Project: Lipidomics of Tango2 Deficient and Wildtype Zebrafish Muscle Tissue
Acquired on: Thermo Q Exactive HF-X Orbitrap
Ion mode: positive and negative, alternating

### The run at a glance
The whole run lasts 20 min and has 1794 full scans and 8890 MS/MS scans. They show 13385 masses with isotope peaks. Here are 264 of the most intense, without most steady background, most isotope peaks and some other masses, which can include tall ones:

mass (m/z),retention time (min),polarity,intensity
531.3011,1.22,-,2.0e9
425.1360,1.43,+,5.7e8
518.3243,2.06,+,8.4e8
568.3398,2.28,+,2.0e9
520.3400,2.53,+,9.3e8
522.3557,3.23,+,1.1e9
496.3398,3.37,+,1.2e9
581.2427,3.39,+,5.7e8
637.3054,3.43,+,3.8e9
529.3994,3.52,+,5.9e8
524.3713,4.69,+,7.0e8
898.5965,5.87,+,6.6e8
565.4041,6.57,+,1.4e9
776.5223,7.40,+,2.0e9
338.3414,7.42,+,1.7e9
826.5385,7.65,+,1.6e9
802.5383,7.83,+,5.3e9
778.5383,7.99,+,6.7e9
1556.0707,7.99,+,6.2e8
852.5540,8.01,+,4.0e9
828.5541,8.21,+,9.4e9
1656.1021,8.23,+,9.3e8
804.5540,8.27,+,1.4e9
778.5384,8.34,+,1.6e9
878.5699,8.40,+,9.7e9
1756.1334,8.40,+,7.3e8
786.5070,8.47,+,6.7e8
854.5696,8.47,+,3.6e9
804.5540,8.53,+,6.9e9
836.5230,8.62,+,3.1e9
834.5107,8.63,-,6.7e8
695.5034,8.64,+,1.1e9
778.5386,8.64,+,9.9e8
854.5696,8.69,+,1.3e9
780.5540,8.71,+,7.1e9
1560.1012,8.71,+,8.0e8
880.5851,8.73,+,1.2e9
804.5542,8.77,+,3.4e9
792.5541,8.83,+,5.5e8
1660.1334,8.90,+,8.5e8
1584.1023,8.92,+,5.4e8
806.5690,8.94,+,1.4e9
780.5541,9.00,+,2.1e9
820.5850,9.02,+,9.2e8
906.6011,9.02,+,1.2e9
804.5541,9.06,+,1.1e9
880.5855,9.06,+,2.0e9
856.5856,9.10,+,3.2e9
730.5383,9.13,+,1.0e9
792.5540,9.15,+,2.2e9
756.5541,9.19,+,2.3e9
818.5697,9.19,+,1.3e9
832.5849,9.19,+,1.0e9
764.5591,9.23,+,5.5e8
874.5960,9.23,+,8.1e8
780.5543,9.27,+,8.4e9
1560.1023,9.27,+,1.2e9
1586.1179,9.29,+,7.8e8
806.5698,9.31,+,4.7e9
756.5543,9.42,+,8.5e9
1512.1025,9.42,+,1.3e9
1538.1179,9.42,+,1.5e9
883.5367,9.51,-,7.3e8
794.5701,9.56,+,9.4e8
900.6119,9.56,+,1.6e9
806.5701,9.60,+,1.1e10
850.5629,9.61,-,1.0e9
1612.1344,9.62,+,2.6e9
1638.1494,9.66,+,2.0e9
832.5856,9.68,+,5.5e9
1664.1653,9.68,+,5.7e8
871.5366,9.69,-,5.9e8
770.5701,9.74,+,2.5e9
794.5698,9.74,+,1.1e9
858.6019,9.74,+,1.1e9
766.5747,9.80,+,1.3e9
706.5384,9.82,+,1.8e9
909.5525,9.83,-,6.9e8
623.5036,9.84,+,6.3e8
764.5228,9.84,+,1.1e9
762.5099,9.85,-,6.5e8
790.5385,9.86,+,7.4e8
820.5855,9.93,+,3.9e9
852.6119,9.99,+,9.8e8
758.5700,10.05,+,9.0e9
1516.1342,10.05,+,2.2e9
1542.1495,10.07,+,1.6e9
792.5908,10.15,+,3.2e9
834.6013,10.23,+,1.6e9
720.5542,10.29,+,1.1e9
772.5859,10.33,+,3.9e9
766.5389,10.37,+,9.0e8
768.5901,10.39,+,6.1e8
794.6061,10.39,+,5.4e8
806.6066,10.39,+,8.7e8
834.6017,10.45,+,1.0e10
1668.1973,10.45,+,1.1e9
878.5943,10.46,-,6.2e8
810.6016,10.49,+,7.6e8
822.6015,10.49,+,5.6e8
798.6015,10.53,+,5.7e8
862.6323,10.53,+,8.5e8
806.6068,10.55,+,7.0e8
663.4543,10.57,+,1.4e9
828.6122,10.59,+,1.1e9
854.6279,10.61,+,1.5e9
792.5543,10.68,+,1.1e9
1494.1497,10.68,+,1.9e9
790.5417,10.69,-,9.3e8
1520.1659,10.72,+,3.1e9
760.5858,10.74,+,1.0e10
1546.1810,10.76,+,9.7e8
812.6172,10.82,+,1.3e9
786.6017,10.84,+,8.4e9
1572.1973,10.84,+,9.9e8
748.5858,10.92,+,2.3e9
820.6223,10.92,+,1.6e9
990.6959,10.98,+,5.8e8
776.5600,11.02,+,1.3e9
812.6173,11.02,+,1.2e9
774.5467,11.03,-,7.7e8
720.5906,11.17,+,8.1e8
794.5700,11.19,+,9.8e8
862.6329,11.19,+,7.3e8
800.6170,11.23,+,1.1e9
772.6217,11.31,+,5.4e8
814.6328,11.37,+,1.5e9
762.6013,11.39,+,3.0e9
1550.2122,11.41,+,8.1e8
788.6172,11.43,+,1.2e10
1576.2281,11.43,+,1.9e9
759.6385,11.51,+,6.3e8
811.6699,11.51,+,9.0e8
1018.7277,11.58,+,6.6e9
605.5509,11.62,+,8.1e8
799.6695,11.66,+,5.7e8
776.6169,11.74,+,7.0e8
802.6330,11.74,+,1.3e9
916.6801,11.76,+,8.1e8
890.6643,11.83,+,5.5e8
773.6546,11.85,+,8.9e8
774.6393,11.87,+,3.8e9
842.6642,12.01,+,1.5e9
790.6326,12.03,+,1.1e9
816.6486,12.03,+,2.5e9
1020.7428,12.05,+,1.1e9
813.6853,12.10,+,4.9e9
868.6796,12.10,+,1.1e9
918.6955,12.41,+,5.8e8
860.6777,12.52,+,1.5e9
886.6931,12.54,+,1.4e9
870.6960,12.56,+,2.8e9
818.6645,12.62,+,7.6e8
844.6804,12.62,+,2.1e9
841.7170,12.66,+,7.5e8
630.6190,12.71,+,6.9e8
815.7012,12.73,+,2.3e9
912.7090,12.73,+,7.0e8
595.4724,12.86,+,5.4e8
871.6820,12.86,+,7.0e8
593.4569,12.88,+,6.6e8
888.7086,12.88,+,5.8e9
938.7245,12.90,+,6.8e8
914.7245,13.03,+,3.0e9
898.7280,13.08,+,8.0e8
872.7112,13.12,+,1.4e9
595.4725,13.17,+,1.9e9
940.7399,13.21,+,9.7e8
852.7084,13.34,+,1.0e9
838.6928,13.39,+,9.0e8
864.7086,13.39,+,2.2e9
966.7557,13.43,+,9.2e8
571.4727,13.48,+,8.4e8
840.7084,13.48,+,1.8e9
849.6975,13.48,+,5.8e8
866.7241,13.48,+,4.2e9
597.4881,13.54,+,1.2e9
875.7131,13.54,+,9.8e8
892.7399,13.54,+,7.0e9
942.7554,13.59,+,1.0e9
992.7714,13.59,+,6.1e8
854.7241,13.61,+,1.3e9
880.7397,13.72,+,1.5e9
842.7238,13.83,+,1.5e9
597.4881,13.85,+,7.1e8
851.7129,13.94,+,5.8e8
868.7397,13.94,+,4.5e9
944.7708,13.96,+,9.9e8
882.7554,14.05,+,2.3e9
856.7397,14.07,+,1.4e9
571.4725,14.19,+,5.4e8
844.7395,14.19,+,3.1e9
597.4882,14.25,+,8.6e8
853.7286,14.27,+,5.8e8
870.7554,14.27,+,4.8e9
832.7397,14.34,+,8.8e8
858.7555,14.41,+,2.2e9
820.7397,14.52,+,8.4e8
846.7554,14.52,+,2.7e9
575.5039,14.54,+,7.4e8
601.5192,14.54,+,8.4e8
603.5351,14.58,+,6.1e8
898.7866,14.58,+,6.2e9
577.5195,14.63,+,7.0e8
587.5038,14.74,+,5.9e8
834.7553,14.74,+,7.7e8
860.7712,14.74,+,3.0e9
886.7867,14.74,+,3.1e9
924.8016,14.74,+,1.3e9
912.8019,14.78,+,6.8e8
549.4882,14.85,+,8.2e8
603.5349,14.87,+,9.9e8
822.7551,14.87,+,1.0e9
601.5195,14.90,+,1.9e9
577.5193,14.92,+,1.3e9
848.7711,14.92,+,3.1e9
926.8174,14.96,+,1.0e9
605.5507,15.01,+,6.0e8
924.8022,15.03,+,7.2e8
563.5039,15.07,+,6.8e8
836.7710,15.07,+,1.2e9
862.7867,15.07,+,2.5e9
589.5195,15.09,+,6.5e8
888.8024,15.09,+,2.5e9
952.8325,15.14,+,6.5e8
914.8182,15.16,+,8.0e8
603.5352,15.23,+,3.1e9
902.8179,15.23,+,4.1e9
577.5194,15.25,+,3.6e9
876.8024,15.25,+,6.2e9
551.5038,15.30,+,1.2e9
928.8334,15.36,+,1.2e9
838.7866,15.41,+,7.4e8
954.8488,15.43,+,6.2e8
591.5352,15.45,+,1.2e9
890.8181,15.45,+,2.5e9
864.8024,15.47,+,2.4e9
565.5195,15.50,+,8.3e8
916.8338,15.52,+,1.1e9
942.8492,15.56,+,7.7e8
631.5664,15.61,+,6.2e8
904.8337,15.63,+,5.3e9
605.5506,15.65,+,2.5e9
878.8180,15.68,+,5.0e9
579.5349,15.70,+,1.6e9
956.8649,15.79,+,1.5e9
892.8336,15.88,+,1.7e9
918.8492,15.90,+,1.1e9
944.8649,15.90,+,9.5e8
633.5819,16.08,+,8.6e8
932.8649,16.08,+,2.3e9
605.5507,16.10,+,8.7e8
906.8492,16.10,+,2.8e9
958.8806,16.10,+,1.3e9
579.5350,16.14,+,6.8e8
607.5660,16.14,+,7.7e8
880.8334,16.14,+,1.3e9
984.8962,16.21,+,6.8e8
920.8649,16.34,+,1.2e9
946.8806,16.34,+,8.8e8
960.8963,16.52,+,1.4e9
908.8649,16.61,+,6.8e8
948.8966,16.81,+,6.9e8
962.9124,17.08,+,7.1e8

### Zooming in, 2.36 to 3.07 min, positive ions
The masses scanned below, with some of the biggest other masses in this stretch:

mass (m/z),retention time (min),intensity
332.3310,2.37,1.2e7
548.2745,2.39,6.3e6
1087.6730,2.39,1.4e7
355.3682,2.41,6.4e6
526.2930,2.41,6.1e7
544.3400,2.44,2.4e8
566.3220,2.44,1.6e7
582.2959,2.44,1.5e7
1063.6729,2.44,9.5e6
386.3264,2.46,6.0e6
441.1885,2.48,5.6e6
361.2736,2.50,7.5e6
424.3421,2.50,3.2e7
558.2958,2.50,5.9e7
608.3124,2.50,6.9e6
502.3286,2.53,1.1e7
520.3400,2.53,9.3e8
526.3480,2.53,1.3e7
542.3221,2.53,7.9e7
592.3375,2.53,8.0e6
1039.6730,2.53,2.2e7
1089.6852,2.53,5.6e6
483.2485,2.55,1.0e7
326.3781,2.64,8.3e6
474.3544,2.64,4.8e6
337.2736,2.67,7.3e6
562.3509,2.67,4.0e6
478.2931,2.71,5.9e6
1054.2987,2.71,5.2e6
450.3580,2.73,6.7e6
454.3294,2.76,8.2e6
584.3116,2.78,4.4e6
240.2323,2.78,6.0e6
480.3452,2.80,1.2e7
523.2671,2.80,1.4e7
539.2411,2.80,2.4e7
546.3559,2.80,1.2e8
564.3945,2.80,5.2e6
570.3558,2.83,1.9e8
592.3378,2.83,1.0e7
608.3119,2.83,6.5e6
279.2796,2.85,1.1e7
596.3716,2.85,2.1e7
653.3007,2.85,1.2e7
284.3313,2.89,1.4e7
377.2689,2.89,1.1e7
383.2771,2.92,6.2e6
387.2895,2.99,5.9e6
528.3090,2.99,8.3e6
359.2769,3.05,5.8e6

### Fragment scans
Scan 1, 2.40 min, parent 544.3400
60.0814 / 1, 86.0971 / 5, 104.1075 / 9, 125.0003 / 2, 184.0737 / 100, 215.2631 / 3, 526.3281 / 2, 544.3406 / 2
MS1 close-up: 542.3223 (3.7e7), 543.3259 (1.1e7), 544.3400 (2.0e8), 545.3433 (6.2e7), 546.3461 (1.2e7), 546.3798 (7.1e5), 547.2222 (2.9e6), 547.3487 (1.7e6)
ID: Lipid: LPC 20:4 (C28H50NO7P, [M+H]+).
Fragment ions:
  m/z 86.0971 C5H12N+
  m/z 104.1075 C5H14NO+
  m/z 184.0737 C5H15NO4P+
  m/z 544.3406 C28H51NO7P+ (precursor)

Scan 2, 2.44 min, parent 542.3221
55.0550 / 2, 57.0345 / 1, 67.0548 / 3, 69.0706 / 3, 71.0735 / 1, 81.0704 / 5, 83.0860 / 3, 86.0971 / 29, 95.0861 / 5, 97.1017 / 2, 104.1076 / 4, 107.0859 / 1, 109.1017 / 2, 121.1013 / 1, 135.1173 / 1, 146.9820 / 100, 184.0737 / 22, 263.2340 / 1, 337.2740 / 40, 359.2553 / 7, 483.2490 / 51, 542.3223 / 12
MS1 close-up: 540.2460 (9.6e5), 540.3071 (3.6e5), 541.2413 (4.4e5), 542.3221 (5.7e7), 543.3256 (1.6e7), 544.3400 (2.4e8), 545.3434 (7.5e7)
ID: Likely formula C26H50NO7P ([M+Na]+, ion C26H50NNaO7P+).
Fragment ions:
  m/z 81.0704 C6H9+
  m/z 86.0971 C5H12N+
  m/z 95.0861 C7H11+
  m/z 104.1076 C5H14NO+
  m/z 146.9820 C2H5NaO4P+
  m/z 483.2490 C23H41NaO7P+
  m/z 542.3223 C26H50NNaO7P+ (precursor)

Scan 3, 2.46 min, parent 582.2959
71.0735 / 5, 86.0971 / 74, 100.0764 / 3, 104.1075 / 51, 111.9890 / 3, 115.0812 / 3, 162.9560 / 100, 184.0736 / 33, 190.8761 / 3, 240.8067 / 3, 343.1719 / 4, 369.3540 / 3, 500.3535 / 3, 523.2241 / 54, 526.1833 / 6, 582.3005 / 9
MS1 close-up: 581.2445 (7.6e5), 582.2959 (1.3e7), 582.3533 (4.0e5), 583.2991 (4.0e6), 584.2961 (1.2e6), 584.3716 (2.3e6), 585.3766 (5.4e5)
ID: Appears at about the same time as scan 1, and together they fit one molecule, C28H50NO7P, as [M+H]+ there and [M+K]+ here. The ion is then C28H50KNO7P+.
Fragment ions:
  m/z 86.0971 C5H12N+
  m/z 104.1075 C5H14NO+
  m/z 162.9560 C2H5KO4P+
  m/z 523.2241 C25H41KO7P+
  m/z 582.3005 C28H50KNO7P+ (precursor)

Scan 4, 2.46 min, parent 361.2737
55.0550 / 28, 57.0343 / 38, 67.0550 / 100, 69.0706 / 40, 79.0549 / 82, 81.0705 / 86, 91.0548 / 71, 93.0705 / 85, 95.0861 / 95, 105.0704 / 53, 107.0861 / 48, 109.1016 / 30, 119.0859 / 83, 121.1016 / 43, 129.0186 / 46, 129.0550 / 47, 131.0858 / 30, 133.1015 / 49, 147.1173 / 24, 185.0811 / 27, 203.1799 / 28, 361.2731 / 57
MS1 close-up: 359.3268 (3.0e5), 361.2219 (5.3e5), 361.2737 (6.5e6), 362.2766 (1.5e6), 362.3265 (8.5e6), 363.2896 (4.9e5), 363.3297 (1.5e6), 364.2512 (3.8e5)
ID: C23H37O3+ fits the precursor's mass; [M+H]+ of C23H36O3. Structure not assigned.
Fragment ions:
  m/z 55.0550 C4H7+
  m/z 57.0343 C3H5O+
  m/z 67.0550 C5H7+
  m/z 69.0706 C5H9+
  m/z 79.0549 C6H7+
  m/z 81.0705 C6H9+
  m/z 91.0548 C7H7+
  m/z 93.0705 C7H9+
  m/z 95.0861 C7H11+
  m/z 105.0704 C8H9+
  m/z 107.0861 C8H11+
  m/z 109.1016 C8H13+
  m/z 119.0859 C9H11+
  m/z 121.1016 C9H13+
  m/z 129.0550 C6H9O3+
  m/z 131.0858 C10H11+
  m/z 133.1015 C10H13+
  m/z 147.1173 C11H15+
  m/z 203.1799 C15H23+
  m/z 361.2731 C23H37O3+ (precursor)

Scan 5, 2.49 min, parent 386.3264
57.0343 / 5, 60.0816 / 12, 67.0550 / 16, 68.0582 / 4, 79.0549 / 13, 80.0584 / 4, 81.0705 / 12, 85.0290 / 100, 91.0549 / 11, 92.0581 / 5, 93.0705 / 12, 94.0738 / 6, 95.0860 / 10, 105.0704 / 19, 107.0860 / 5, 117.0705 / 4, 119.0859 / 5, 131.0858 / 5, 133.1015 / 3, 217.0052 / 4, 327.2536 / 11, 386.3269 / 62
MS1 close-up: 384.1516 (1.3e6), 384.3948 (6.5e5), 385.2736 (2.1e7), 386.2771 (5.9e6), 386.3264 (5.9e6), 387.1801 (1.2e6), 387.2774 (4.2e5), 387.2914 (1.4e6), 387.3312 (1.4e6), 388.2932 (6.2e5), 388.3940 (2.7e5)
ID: Fragments are those of a acylcarnitine. Mass fits CAR 15:0, C22H43NO4, as [M+H]+. Branching and the place of the chain on the backbone are not determined.
Fragment ions:
  m/z 57.0343 C3H5O+
  m/z 60.0816 C3H10N+
  m/z 67.0550 C5H7+
  m/z 79.0549 C6H7+
  m/z 81.0705 C6H9+
  m/z 85.0290 C4H5O2+
  m/z 91.0549 C7H7+
  m/z 93.0705 C7H9+
  m/z 95.0860 C7H11+
  m/z 105.0704 C8H9+
  m/z 107.0860 C8H11+
  m/z 119.0859 C9H11+
  m/z 131.0858 C10H11+
  m/z 327.2536 C19H35O4+
  m/z 386.3269 C22H44NO4+ (precursor)

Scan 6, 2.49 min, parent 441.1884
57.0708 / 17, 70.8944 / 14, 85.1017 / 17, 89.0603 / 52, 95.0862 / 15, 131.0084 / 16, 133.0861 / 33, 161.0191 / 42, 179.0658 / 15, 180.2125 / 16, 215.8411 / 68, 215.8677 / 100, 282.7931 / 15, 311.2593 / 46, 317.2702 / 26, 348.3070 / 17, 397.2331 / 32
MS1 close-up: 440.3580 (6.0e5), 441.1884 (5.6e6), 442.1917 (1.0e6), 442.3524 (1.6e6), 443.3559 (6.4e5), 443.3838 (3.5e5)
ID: Low-mass fragments fit 95.0862 C7H11+, 89.0603 C4H9O2+, 85.1017 C6H13+, 57.0708 C4H9+. Possible markers: 89.0603 (polyethylene glycol unit).

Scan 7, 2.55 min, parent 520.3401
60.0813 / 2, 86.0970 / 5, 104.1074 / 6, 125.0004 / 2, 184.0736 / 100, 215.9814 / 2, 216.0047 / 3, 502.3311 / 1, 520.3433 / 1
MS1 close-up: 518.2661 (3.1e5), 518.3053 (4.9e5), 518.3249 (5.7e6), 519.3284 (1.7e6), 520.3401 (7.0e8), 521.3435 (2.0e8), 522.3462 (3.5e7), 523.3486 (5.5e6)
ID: Comes out with scan 2, and the two masses fit one molecule, C26H50NO7P, as [M+Na]+ there and [M+H]+ here. Lipid: LPC 18:2 (C26H50NO7P, [M+H]+).
Fragment ions:
  m/z 86.0970 C5H12N+
  m/z 104.1074 C5H14NO+
  m/z 184.0736 C5H15NO4P+
  m/z 520.3433 C26H51NO7P+ (precursor)

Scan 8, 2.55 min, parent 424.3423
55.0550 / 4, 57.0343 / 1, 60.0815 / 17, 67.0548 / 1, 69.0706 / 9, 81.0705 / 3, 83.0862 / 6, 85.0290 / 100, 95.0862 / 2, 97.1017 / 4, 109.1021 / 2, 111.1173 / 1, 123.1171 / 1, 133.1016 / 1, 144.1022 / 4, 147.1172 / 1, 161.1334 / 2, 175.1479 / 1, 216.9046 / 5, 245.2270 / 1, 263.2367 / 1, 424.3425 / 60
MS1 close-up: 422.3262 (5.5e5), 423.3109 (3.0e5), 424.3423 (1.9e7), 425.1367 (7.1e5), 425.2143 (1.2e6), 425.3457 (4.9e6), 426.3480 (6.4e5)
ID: Composition C25H46NO4+; not identified further. Likely class: Fatty Acyls.
Fragment ions:
  m/z 60.0815 C3H10N+
  m/z 69.0706 C5H9+
  m/z 83.0862 C6H11+
  m/z 85.0290 C4H5O2+
  m/z 97.1017 C7H13+
  m/z 144.1022 C7H14NO2+
  m/z 424.3425 C25H46NO4+ (precursor)

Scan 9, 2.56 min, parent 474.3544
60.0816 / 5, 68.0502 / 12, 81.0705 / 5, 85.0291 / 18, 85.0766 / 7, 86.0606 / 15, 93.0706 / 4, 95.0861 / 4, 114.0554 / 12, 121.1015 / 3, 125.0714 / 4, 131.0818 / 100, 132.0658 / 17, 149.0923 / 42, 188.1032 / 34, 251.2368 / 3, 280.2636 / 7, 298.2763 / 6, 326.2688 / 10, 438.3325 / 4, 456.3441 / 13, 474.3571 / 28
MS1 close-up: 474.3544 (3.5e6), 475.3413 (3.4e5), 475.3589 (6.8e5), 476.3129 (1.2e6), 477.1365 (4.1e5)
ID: Likely formula C24H47N3O6 ([M+H]+, ion C24H48N3O6+).
Fragment ions:
  m/z 60.0816 C3H10N+
  m/z 68.0502 C4H6N+
  m/z 81.0705 C6H9+
  m/z 85.0291 C4H5O2+
  m/z 85.0766 C4H9N2+
  m/z 86.0606 C4H8NO+
  m/z 93.0706 C7H9+
  m/z 114.0554 C5H8NO2+
  m/z 125.0714 C6H9N2O+
  m/z 131.0818 C5H11N2O2+
  m/z 132.0658 C5H10NO3+
  m/z 149.0923 C5H13N2O3+
  m/z 188.1032 C7H14N3O3+
  m/z 280.2636 C18H34NO+
  m/z 298.2763 C18H36NO2+
  m/z 456.3441 C24H46N3O5+
  m/z 474.3571 C24H48N3O6+ (precursor)

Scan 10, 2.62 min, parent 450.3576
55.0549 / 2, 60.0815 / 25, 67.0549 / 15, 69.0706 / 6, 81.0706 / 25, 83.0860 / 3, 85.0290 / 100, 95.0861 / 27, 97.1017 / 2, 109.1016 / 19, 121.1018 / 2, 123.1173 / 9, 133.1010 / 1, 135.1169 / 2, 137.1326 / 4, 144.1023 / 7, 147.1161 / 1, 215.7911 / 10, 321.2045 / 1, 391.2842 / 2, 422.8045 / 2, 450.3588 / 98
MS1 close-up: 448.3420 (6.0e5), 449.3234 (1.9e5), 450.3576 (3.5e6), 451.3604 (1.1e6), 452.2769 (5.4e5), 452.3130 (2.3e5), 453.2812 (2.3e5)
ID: CAR 20:3, C27H47NO4, [M+H]+; acylcarnitine by its class-specific fragments.
Fragment ions:
  m/z 60.0815 C3H10N+
  m/z 67.0549 C5H7+
  m/z 69.0706 C5H9+
  m/z 81.0706 C6H9+
  m/z 85.0290 C4H5O2+
  m/z 95.0861 C7H11+
  m/z 109.1016 C8H13+
  m/z 123.1173 C9H15+
  m/z 144.1023 C7H14NO2+
  m/z 450.3588 C27H48NO4+ (precursor)

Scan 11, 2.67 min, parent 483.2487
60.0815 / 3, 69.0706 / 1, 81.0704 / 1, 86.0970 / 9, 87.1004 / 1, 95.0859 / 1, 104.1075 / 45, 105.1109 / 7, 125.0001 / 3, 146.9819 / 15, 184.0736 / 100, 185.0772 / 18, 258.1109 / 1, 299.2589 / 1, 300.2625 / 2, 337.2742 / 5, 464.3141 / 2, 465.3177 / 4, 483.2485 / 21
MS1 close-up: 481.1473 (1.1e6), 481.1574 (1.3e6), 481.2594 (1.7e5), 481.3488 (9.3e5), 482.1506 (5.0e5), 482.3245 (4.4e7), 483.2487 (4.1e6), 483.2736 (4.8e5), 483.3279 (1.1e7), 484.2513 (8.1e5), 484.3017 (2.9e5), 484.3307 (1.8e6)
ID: This mass peaks at the same time as that of scan 2, which has this ion among its fragments, so it may be a piece broken off in the ion source. Going by this scan only: Low-mass fragments fit 104.1075 C5H14NO+, 86.0970 C5H12N+. Possible markers: 104.1075 (choline). The spectrum may be mixed.

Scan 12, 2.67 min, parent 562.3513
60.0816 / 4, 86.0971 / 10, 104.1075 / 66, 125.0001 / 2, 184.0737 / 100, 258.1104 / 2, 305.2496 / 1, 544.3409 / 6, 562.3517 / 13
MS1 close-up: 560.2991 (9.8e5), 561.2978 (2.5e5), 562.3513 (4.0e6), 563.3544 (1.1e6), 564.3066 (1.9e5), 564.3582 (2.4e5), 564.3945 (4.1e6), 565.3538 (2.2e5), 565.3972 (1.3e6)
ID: Likely the lipid PC 20:2 (C28H52NO8P, [M+H]+).
Fragment ions:
  m/z 86.0971 C5H12N+
  m/z 104.1075 C5H14NO+
  m/z 184.0737 C5H15NO4P+
  m/z 544.3409 C28H51NO7P+
  m/z 562.3517 C28H53NO8P+ (precursor)

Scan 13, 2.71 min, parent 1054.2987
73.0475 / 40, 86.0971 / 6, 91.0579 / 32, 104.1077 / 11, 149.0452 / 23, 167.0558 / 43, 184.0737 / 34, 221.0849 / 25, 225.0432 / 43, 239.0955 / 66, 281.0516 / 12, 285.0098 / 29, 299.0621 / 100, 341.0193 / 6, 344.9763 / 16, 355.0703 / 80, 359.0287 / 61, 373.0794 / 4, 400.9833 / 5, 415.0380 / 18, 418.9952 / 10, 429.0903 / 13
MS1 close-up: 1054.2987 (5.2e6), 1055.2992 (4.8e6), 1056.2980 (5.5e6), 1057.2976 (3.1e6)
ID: Low-mass fragments fit 149.0452 C5H9O5+, 104.1077 C5H14NO+, 86.0971 C5H12N+.

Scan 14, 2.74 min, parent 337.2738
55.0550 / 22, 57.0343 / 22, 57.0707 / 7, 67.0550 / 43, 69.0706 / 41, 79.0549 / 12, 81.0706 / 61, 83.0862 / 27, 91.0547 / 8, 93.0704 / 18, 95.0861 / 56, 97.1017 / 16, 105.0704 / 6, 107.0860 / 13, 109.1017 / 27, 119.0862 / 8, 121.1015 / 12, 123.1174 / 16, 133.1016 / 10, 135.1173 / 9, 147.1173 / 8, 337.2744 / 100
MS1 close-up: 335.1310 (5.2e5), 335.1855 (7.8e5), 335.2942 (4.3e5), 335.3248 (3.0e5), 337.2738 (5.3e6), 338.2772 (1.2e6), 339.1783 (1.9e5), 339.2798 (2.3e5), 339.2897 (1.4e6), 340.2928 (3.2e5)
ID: Composition C21H37O3+; not identified further.
Fragment ions:
  m/z 55.0550 C4H7+
  m/z 57.0343 C3H5O+
  m/z 57.0707 C4H9+
  m/z 67.0550 C5H7+
  m/z 69.0706 C5H9+
  m/z 79.0549 C6H7+
  m/z 81.0706 C6H9+
  m/z 83.0862 C6H11+
  m/z 91.0547 C7H7+
  m/z 93.0704 C7H9+
  m/z 95.0861 C7H11+
  m/z 97.1017 C7H13+
  m/z 105.0704 C8H9+
  m/z 107.0860 C8H11+
  m/z 109.1017 C8H13+
  m/z 119.0862 C9H11+
  m/z 121.1015 C9H13+
  m/z 123.1174 C9H15+
  m/z 133.1016 C10H13+
  m/z 135.1173 C10H15+
  m/z 147.1173 C11H15+
  m/z 337.2744 C21H37O3+ (precursor)

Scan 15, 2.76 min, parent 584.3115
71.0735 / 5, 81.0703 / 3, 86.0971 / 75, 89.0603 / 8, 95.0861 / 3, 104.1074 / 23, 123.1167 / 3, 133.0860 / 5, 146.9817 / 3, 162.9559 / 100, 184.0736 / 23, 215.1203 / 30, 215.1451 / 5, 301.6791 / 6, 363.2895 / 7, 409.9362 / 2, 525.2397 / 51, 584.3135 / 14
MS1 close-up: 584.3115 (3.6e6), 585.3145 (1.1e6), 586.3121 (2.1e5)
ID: Tentatively the lipid LPC 20:3 (C28H52NO7P, [M+K]+). This ion alone may not settle the call.
Fragment ions:
  m/z 86.0971 C5H12N+
  m/z 104.1074 C5H14NO+
  m/z 162.9559 C2H5KO4P+
  m/z 525.2397 C25H43KO7P+
  m/z 584.3135 C28H52KNO7P+ (precursor)

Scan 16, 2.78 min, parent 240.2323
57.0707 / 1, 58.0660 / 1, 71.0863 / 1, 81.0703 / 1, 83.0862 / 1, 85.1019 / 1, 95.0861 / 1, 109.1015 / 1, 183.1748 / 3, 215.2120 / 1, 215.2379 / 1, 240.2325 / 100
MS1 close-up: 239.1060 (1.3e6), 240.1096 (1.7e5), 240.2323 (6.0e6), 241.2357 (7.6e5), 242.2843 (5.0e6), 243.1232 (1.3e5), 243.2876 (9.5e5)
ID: Composition C15H30NO+; not identified further.
Chance of each structure:
  Lauric isopropanolamide, CCCCCCCCCCCC(=O)NCC(C)O as [M+H-H2O]+, p=15%
  N-cyclopropyldodecanamide, CCCCCCCCCCCC(=O)NC1CC1 as [M+H]+, p=4%
  N-(3-hydroxypropyl)dodecanamide, CCCCCCCCCCCC(=O)NCCCO as [M+H-H2O]+, p=4%
  other, p=77%
Fragment ions:
  m/z 57.0707 C4H9+
  m/z 58.0660 C3H8N+
  m/z 71.0863 C5H11+
  m/z 81.0703 C6H9+
  m/z 83.0862 C6H11+
  m/z 85.1019 C6H13+
  m/z 95.0861 C7H11+
  m/z 109.1015 C8H13+
  m/z 183.1748 C12H23O+
  m/z 240.2325 C15H30NO+ (precursor)

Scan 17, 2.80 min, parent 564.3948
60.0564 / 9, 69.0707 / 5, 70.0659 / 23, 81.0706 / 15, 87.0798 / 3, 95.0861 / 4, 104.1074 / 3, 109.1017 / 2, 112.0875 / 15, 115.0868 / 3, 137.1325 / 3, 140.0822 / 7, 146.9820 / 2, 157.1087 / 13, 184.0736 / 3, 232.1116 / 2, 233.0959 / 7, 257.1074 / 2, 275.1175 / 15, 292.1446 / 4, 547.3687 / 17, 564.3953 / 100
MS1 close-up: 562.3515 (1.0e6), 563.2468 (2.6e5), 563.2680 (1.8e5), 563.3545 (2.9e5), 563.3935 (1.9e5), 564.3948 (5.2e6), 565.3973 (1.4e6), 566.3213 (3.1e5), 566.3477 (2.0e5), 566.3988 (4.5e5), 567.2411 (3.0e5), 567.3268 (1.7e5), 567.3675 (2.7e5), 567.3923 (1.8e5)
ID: Likely formula C30H53N5O3S ([M+H]+, ion C30H54N5O3S+).
Chance of each structure for C30H53N5O3S [M+H]+:
  COC(=O)C(CSCC=C(C)CCC=C(C)CCC=C(C)CCC=C(C)C)NC(=O)C(N)CCCN=C(N)N (in silico), p=18%
  other, p=82%
Fragment ions:
  m/z 69.0707 C5H9+
  m/z 70.0659 C4H8N+
  m/z 81.0706 C6H9+
  m/z 95.0861 C7H11+
  m/z 104.1074 C5H14NO+
  m/z 109.1017 C8H13+
  m/z 112.0875 C5H10N3+
  m/z 115.0868 C5H11N2O+
  m/z 137.1325 C10H17+
  m/z 140.0822 C6H10N3O+
  m/z 157.1087 C6H13N4O+
  m/z 232.1116 C9H18N3O2S+
  m/z 547.3687 C30H51N4O3S+
  m/z 564.3953 C30H54N5O3S+ (precursor)

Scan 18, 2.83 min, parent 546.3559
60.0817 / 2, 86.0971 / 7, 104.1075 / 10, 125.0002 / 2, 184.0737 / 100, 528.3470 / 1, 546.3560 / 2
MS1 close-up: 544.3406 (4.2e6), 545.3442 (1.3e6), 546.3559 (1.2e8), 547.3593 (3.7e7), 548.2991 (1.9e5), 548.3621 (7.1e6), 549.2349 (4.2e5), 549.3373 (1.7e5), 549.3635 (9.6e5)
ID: Appears at about the same time as scan 15, and the two masses fit one molecule, C28H52NO7P, as [M+K]+ there and [M+H]+ here. Level 3: LPC 20:3 | C28H52NO7P | [M+H]+.
Fragment ions:
  m/z 86.0971 C5H12N+
  m/z 104.1075 C5H14NO+
  m/z 184.0737 C5H15NO4P+
  m/z 546.3560 C28H53NO7P+ (precursor)

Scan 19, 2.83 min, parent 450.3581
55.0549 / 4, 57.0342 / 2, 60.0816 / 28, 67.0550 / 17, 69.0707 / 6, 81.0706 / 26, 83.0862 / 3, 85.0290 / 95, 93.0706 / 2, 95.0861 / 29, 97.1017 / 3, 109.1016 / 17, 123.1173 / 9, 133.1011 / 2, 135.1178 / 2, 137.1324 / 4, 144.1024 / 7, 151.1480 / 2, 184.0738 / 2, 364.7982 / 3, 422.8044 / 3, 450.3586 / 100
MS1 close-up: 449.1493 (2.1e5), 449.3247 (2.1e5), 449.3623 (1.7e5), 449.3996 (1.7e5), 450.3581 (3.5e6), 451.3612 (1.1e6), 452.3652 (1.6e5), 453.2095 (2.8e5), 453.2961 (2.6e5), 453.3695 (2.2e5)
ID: CAR 20:3, C27H47NO4, [M+H]+; acylcarnitine by its class-specific fragments. The chain is known only by its carbons and double bonds.
Fragment ions:
  m/z 55.0549 C4H7+
  m/z 60.0816 C3H10N+
  m/z 67.0550 C5H7+
  m/z 69.0707 C5H9+
  m/z 81.0706 C6H9+
  m/z 85.0290 C4H5O2+
  m/z 95.0861 C7H11+
  m/z 109.1016 C8H13+
  m/z 123.1173 C9H15+
  m/z 144.1024 C7H14NO2+
  m/z 450.3586 C27H48NO4+ (precursor)

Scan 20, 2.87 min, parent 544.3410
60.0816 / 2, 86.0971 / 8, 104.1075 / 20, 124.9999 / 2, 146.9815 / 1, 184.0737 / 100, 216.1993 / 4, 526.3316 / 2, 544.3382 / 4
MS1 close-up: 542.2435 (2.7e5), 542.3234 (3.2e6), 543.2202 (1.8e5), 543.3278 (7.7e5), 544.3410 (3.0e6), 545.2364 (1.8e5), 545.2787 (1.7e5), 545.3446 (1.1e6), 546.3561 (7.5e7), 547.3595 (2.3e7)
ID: lysophosphatidylcholine; LPC 20:4; C28H50NO7P; [M+H]+.
Fragment ions:
  m/z 86.0971 C5H12N+
  m/z 104.1075 C5H14NO+
  m/z 184.0737 C5H15NO4P+
  m/z 544.3382 C28H51NO7P+ (precursor)

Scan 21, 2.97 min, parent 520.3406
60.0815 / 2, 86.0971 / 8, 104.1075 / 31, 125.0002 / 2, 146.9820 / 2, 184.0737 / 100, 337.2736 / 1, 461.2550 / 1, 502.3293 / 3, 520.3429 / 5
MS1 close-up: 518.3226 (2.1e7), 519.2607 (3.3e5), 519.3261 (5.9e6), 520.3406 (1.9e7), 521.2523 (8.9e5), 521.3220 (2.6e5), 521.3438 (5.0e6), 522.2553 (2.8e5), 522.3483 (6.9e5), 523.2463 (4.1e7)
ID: This mass peaks at the same time as that of scan 2, and the two masses fit one molecule, C26H50NO7P, as [M+Na]+ there and [M+H]+ here. Level 3: LPC 18:2 | C26H50NO7P | [M+H]+. The chain is known only by its carbons and double bonds.
Fragment ions:
  m/z 86.0971 C5H12N+
  m/z 104.1075 C5H14NO+
  m/z 184.0737 C5H15NO4P+
  m/z 520.3429 C26H51NO7P+ (precursor)

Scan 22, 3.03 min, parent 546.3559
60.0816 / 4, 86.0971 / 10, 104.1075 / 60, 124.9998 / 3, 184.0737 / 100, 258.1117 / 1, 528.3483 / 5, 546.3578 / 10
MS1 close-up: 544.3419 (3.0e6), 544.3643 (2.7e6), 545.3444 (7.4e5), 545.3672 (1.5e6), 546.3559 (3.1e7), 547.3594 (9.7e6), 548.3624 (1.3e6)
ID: This mass peaks at the same time as that of scan 15, and the two masses fit one molecule, C28H52NO7P, as [M+K]+ there and [M+H]+ here. lysophosphatidylcholine; LPC 20:3; C28H52NO7P; [M+H]+. Double-bond position and branching are not determined.
Fragment ions:
  m/z 86.0971 C5H12N+
  m/z 104.1075 C5H14NO+
  m/z 184.0737 C5H15NO4P+
  m/z 528.3483 C28H51NO6P+
  m/z 546.3578 C28H53NO7P+ (precursor)

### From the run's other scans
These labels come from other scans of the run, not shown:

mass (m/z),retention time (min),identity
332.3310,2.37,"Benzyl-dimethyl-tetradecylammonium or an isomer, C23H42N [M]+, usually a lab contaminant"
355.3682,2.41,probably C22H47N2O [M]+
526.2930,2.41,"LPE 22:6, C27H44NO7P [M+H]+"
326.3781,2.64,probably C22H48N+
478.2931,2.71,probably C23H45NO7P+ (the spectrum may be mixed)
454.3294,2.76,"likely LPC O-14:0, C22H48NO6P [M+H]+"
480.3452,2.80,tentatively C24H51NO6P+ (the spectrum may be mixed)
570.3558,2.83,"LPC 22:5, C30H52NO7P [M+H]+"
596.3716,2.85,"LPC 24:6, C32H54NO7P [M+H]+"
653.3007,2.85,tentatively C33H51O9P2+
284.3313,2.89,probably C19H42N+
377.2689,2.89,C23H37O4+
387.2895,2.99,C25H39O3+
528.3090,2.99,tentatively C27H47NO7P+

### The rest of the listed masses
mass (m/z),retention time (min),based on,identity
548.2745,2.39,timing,probably [M+Na]+ of the molecule that gives 526.2930 (LPE 22:6)
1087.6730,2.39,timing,probably [2M+H]+ of the molecule that gives 544.3400 (LPC 20:4)
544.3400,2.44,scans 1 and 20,"LPC 20:4, C28H50NO7P [M+H]+"
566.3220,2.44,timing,probably [M+Na]+ of the molecule that gives 544.3400 (LPC 20:4)
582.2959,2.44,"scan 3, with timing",probably [M+K]+ of the molecule that gives 544.3400 (LPC 20:4)
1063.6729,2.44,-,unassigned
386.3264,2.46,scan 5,"CAR 15:0, C22H43NO4 [M+H]+"
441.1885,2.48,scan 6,unassigned
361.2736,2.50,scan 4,probably C23H36O3 [M+H]+
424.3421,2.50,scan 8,C25H46NO4+
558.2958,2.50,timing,probably [M+K]+ of the molecule that gives 520.3400 (LPC 18:2)
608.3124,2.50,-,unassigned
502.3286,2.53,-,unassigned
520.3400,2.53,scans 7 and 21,"LPC 18:2, C26H50NO7P [M+H]+"
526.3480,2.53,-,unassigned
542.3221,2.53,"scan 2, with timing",probably [M+Na]+ of the molecule that gives 520.3400 (LPC 18:2)
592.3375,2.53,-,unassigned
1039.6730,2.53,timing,probably [2M+H]+ of the molecule that gives 520.3400 (LPC 18:2)
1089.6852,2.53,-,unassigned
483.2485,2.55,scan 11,unassigned
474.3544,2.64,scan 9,probably C24H47N3O6 [M+H]+
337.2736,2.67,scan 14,C21H37O3+
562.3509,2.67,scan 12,"likely PC 20:2, C28H52NO8P [M+H]+"
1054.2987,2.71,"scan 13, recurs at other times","unassigned (perhaps background, or a peak's tail)"
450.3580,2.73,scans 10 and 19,"CAR 20:3, C27H47NO4 [M+H]+"
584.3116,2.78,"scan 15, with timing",probably [M+K]+ of the molecule that gives 546.3559 (LPC 20:3)
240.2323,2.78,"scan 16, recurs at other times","C15H30NO+ (perhaps background, or a peak's tail)"
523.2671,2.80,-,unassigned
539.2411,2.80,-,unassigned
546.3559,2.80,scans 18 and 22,"LPC 20:3, C28H52NO7P [M+H]+"
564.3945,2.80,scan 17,probably C30H53N5O3S [M+H]+
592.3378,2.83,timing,probably [M+Na]+ of the molecule that gives 570.3558 (LPC 22:5)
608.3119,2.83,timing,probably [M+K]+ of the molecule that gives 570.3558 (LPC 22:5)
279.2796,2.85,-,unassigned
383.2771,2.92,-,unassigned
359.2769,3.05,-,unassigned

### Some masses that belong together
- At 2.41 min, 2 masses probably come from one molecule, LPE 22:6 (C27H44NO7P): 526.2930 [M+H]+ and 548.2745 [M+Na]+.
- At 2.44 min, 4 masses probably come from one molecule, LPC 20:4 (C28H50NO7P): 544.3400 [M+H]+, 566.3220 [M+Na]+, 582.2959 [M+K]+ and 1087.6730 [2M+H]+.
- At 2.53 min, 4 masses probably come from one molecule, LPC 18:2 (C26H50NO7P): 520.3400 [M+H]+, 542.3221 [M+Na]+, 558.2958 [M+K]+ and 1039.6730 [2M+H]+.
- At 2.80 min, 2 masses probably come from one molecule, LPC 20:3 (C28H52NO7P): 546.3559 [M+H]+ and 584.3116 [M+K]+.
- At 2.83 min, 3 masses probably come from one molecule, LPC 22:5 (C30H52NO7P): 570.3558 [M+H]+, 592.3378 [M+Na]+ and 608.3119 [M+K]+.